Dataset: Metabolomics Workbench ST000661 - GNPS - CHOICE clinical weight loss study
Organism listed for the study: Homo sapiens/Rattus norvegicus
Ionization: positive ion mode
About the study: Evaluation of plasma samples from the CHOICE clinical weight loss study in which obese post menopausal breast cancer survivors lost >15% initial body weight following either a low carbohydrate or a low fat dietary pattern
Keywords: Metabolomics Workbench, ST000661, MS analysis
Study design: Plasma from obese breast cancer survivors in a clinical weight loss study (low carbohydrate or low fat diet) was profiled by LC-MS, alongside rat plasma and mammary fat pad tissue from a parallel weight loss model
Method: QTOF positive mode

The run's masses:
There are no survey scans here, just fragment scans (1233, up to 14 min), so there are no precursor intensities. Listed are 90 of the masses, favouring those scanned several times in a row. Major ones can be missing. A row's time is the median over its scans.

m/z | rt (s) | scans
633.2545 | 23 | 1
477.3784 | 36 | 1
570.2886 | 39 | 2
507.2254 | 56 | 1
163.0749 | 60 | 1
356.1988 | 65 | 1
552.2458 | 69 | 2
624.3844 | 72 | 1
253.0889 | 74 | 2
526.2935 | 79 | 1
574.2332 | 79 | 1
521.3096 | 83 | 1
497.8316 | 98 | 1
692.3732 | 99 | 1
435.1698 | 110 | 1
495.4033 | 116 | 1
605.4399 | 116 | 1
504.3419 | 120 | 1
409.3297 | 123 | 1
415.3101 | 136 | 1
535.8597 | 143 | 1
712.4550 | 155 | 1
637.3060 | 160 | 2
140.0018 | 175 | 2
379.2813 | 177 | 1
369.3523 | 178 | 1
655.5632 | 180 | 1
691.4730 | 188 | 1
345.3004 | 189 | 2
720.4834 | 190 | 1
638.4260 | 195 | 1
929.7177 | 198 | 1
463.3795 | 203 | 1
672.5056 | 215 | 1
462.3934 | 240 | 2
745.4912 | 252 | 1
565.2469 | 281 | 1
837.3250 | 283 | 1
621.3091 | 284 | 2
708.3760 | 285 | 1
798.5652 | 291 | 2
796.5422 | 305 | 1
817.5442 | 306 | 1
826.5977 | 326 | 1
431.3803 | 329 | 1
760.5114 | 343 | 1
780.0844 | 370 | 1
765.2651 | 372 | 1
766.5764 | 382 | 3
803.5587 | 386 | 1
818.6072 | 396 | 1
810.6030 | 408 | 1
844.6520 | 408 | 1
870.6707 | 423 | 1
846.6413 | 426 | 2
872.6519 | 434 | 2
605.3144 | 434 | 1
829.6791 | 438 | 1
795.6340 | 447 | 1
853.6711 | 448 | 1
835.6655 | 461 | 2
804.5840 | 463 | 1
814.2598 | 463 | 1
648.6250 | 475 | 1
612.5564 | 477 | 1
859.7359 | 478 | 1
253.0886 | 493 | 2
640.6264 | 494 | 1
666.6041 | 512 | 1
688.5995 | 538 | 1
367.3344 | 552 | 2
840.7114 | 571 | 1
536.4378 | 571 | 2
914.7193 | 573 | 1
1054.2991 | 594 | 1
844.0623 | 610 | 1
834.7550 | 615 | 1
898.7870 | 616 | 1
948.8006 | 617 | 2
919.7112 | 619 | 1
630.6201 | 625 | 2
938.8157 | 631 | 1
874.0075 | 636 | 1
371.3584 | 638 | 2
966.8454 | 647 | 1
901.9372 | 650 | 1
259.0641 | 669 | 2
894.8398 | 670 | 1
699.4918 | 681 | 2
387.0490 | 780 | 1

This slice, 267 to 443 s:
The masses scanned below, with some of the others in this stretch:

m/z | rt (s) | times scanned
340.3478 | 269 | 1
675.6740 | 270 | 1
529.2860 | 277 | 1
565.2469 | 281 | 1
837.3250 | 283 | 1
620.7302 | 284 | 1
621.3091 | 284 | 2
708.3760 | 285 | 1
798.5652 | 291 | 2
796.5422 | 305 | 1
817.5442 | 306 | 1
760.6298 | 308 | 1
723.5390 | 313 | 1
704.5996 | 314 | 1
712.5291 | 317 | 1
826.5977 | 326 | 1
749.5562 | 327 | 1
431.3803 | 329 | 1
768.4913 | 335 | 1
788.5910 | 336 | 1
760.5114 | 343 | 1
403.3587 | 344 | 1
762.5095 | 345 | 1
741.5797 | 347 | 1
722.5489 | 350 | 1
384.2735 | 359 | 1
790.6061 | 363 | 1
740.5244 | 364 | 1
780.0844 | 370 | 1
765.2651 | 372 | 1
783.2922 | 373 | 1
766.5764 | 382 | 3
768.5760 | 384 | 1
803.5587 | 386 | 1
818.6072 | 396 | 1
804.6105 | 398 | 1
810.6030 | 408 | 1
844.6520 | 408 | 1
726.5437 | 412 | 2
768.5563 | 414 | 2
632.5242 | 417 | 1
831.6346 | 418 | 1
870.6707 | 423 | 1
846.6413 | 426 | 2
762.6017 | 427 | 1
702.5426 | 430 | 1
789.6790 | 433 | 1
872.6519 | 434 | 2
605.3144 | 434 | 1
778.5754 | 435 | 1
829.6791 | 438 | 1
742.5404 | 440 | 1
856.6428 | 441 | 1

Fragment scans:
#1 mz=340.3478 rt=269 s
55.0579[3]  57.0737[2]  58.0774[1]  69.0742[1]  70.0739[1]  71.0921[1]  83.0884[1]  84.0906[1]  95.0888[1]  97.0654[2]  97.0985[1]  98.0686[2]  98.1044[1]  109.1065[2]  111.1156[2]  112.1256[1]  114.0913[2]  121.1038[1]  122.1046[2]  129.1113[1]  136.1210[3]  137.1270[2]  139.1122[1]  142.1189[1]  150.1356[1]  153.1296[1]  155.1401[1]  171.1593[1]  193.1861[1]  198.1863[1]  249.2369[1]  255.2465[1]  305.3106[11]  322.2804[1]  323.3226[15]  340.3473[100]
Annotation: Neutral losses: NH3 to 323.3226, H2O + NH3 to 305.3106. Low-mass fragments fit 139.1122 C9H15O+, 97.0654 C6H9O+. No confident formula. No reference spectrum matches.

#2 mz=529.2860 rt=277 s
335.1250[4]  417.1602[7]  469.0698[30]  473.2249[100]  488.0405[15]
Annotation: Neutral losses: C4H8 to 473.2249. Tentative formulas, best first: C23H45O13+ 0.34; C36H37N2O2+ 0.19. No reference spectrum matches.

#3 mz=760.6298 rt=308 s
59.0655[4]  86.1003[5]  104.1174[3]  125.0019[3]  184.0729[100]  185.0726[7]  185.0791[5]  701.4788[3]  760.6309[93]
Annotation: Ion formula probably C42H87N3O6P+. This scan alone may not settle the call.

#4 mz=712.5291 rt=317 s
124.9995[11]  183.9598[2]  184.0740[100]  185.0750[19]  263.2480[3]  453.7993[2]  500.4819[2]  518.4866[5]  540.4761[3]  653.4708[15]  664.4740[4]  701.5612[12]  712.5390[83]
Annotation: Level 3: PC O-32:4 | C40H74NO7P | [M+H]+.
Assigned peaks: m/z 124.9995 C2H6O4P+; m/z 184.0740 C5H15NO4P+; m/z 664.4740 C38H67NO6P+

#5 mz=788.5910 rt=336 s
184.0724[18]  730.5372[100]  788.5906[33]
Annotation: Ion formula probably C42H83N3O8P+.
Assigned peaks: m/z 730.5372 C40H77NO8P+; m/z 788.5906 C42H83N3O8P+ (precursor)
Ranked candidates for C42H82N3O8P [M+H]+: CCCCCCCCCCCCCCCC(=O)OCC(COP(=O)([O-])OCC[N+](C)(C)C)OC(=O)CCCCCCCCCCCCC1(CCCC)N=N1 (14%); CCCCCCCCCCCCCCCCCC(=O)OCC(COP(=O)([O-])OCC[N+](C)(C)C)OC(=O)CCCCCCCCCCC1(CCCC)N=N1 (5%); CCCCCCCCCCCCCCCCCC(=O)OCC(COP(=O)([O-])OCC[N+](C)(C)C)OC(=O)CCCCC1(CCCCCCCCCC)N=N1 (3%); not listed (78%)

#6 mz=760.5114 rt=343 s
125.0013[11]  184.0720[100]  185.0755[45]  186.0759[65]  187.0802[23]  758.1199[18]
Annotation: Ion formula probably C38H76NNaO10P+. Another ion of the same compound would help confirm this.
Assigned peaks: m/z 186.0759 C8H12NO4+

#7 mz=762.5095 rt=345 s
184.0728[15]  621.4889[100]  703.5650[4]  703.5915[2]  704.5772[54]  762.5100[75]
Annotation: Ion formula C43H73NO8P+; adduct and structure open. Likely class: Glycerophospholipids.
Assigned peaks: m/z 621.4889 C41H65O4+; m/z 762.5100 C43H73NO8P+ (precursor)

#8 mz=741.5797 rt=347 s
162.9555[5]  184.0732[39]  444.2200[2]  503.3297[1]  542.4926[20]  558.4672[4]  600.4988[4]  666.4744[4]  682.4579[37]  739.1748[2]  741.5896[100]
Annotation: Ion formula probably C40H81N2NaO6P+. The selected precursor is its M+2 isotope peak.

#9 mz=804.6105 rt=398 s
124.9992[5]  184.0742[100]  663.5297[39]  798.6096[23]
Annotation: Ion formula probably C44H87NO9P+. Likely class: Glycerophospholipids.
Assigned peaks: m/z 184.0742 C5H15NO4P+

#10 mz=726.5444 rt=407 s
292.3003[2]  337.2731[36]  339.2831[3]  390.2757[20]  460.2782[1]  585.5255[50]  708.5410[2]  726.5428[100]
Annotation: Ion formula C41H77NO7P+; adduct and structure open. Likely class: Glycerophospholipids.
Assigned peaks: m/z 337.2731 C21H37O3+; m/z 390.2757 C24H38O4+•; m/z 585.5255 C39H69O3+; m/z 726.5428 C41H77NO7P+ (precursor)

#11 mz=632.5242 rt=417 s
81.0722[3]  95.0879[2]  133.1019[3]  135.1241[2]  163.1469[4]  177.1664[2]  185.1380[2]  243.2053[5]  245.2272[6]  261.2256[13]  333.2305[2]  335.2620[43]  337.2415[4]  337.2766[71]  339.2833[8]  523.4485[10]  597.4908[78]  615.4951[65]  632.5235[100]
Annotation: Ion formula C39H70NO5+; adduct and structure open. Likely class: Glycerolipids.
Assigned peaks: m/z 245.2272 C18H29+; m/z 335.2620 C24H33N+•; m/z 337.2766 C21H37O3+; m/z 597.4908 C39H65O4+; m/z 632.5235 C39H70NO5+ (precursor)

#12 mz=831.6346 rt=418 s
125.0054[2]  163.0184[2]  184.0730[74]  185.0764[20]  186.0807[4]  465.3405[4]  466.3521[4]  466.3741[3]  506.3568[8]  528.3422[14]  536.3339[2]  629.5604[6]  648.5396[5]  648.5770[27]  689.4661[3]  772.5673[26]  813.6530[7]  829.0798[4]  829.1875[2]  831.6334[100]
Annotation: Ion formula C47H89N2NaO6P+; adduct and structure open. Likely class: Sphingolipids.
Assigned peaks: m/z 528.3422 C26H52NNaO6P+; m/z 689.4661 C37H67N2NaO6P+; m/z 772.5673 C44H80NNaO6P+; m/z 831.6334 C47H89N2NaO6P+ (precursor)

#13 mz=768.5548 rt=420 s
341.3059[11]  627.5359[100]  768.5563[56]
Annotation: Ion formula C43H79NO8P+; adduct and structure open. Likely class: Glycerophospholipids.
Assigned peaks: m/z 341.3059 C21H41O3+; m/z 627.5359 C41H71O4+; m/z 768.5563 C43H79NO8P+ (precursor)

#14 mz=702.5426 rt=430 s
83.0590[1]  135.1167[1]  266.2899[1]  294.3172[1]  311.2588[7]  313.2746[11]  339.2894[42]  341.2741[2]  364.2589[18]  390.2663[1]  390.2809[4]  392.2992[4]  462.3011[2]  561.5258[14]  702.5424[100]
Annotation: Ion formula C39H77NO7P+; adduct and structure open.
Assigned peaks: m/z 311.2588 C19H35O3+; m/z 313.2746 C19H37O3+; m/z 339.2894 C21H39O3+; m/z 561.5258 C37H69O3+; m/z 702.5424 C39H77NO7P+ (precursor)

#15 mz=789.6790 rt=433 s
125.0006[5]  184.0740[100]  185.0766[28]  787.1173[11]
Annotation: [M+H]+ of SM 40:0;O2, C45H93N2O6P.
Assigned peaks: m/z 125.0006 C2H6O4P+; m/z 184.0740 C5H15NO4P+

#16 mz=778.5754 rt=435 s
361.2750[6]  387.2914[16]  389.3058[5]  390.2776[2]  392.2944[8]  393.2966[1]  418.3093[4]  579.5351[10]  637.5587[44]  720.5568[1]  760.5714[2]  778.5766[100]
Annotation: Likely formula C45H80NO7P ([M+H]+, ion C45H81NO7P+). Likely class: Glycerophospholipids.
Assigned peaks: m/z 361.2750 C23H37O3+; m/z 387.2914 C25H39O3+; m/z 389.3058 C25H41O3+; m/z 390.2776 C20H41NO4P+; m/z 418.3093 C22H45NO4P+; m/z 579.5351 C37H71O4+; m/z 637.5587 C43H73O3+; m/z 778.5766 C45H81NO7P+ (precursor)

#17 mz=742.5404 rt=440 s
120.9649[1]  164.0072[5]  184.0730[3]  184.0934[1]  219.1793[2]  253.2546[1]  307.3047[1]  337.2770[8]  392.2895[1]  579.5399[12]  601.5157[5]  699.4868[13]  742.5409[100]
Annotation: Ion formula C39H78NNaO8P+; adduct and structure open. Likely class: Glycerophospholipids.
Assigned peaks: m/z 253.2546 C17H33O+; m/z 337.2770 C24H35N+•; m/z 601.5157 C37H70NaO4+; m/z 742.5409 C39H78NNaO8P+ (precursor)

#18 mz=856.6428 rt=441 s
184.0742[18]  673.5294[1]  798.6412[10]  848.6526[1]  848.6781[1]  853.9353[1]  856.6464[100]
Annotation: Tentatively the lipid PC 40:3;O (C48H90NO9P, [M+H]+).
Assigned peaks: m/z 184.0742 C5H15NO4P+; m/z 798.6412 C46H89NO7P+; m/z 856.6464 C48H91NO9P+ (precursor)

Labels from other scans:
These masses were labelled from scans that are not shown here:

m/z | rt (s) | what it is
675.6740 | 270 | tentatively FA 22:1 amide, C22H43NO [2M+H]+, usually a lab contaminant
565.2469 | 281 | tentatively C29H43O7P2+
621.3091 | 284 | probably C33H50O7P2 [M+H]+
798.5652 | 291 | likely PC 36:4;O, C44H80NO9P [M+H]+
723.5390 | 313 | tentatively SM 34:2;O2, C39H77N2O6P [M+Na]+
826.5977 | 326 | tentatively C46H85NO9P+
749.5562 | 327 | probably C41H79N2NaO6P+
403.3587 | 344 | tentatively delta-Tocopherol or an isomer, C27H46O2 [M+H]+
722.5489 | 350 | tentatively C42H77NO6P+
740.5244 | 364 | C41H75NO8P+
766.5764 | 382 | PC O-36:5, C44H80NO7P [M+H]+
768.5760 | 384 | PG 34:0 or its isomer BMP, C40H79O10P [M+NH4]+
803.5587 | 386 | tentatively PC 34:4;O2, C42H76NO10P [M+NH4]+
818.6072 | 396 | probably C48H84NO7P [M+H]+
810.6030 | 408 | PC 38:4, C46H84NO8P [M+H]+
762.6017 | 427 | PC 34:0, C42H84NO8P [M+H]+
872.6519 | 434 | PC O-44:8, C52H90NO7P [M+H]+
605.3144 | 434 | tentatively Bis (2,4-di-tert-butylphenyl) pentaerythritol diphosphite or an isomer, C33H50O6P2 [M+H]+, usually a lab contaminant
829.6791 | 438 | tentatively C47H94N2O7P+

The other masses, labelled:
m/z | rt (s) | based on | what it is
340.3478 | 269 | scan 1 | not assigned
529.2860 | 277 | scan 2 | not assigned
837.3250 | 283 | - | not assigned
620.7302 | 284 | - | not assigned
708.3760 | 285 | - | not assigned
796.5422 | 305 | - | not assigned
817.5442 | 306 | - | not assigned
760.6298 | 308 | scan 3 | tentatively C42H87N3O6P+
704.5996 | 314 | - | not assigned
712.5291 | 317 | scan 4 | PC O-32:4, C40H74NO7P [M+H]+
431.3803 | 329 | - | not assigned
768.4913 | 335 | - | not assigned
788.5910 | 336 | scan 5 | tentatively C42H83N3O8P+
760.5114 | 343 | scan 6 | tentatively C38H76NNaO10P+
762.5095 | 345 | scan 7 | C43H73NO8P+
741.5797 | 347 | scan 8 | perhaps an isotope peak of C40H81N2NaO6P+
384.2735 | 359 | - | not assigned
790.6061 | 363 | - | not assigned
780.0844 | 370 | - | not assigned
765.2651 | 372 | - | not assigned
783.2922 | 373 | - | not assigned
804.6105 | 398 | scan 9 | tentatively C44H87NO9P+
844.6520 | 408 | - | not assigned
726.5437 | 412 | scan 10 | C41H77NO7P+
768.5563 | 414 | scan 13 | C43H79NO8P+
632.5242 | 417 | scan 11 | C39H70NO5+
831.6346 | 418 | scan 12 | C47H89N2NaO6P+
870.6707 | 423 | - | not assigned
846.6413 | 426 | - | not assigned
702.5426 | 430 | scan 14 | C39H77NO7P+
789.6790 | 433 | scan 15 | SM 40:0;O2, C45H93N2O6P [M+H]+
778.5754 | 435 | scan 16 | probably C45H80NO7P [M+H]+
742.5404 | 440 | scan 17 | C39H78NNaO8P+
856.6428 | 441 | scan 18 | tentatively PC 40:3;O, C48H90NO9P [M+H]+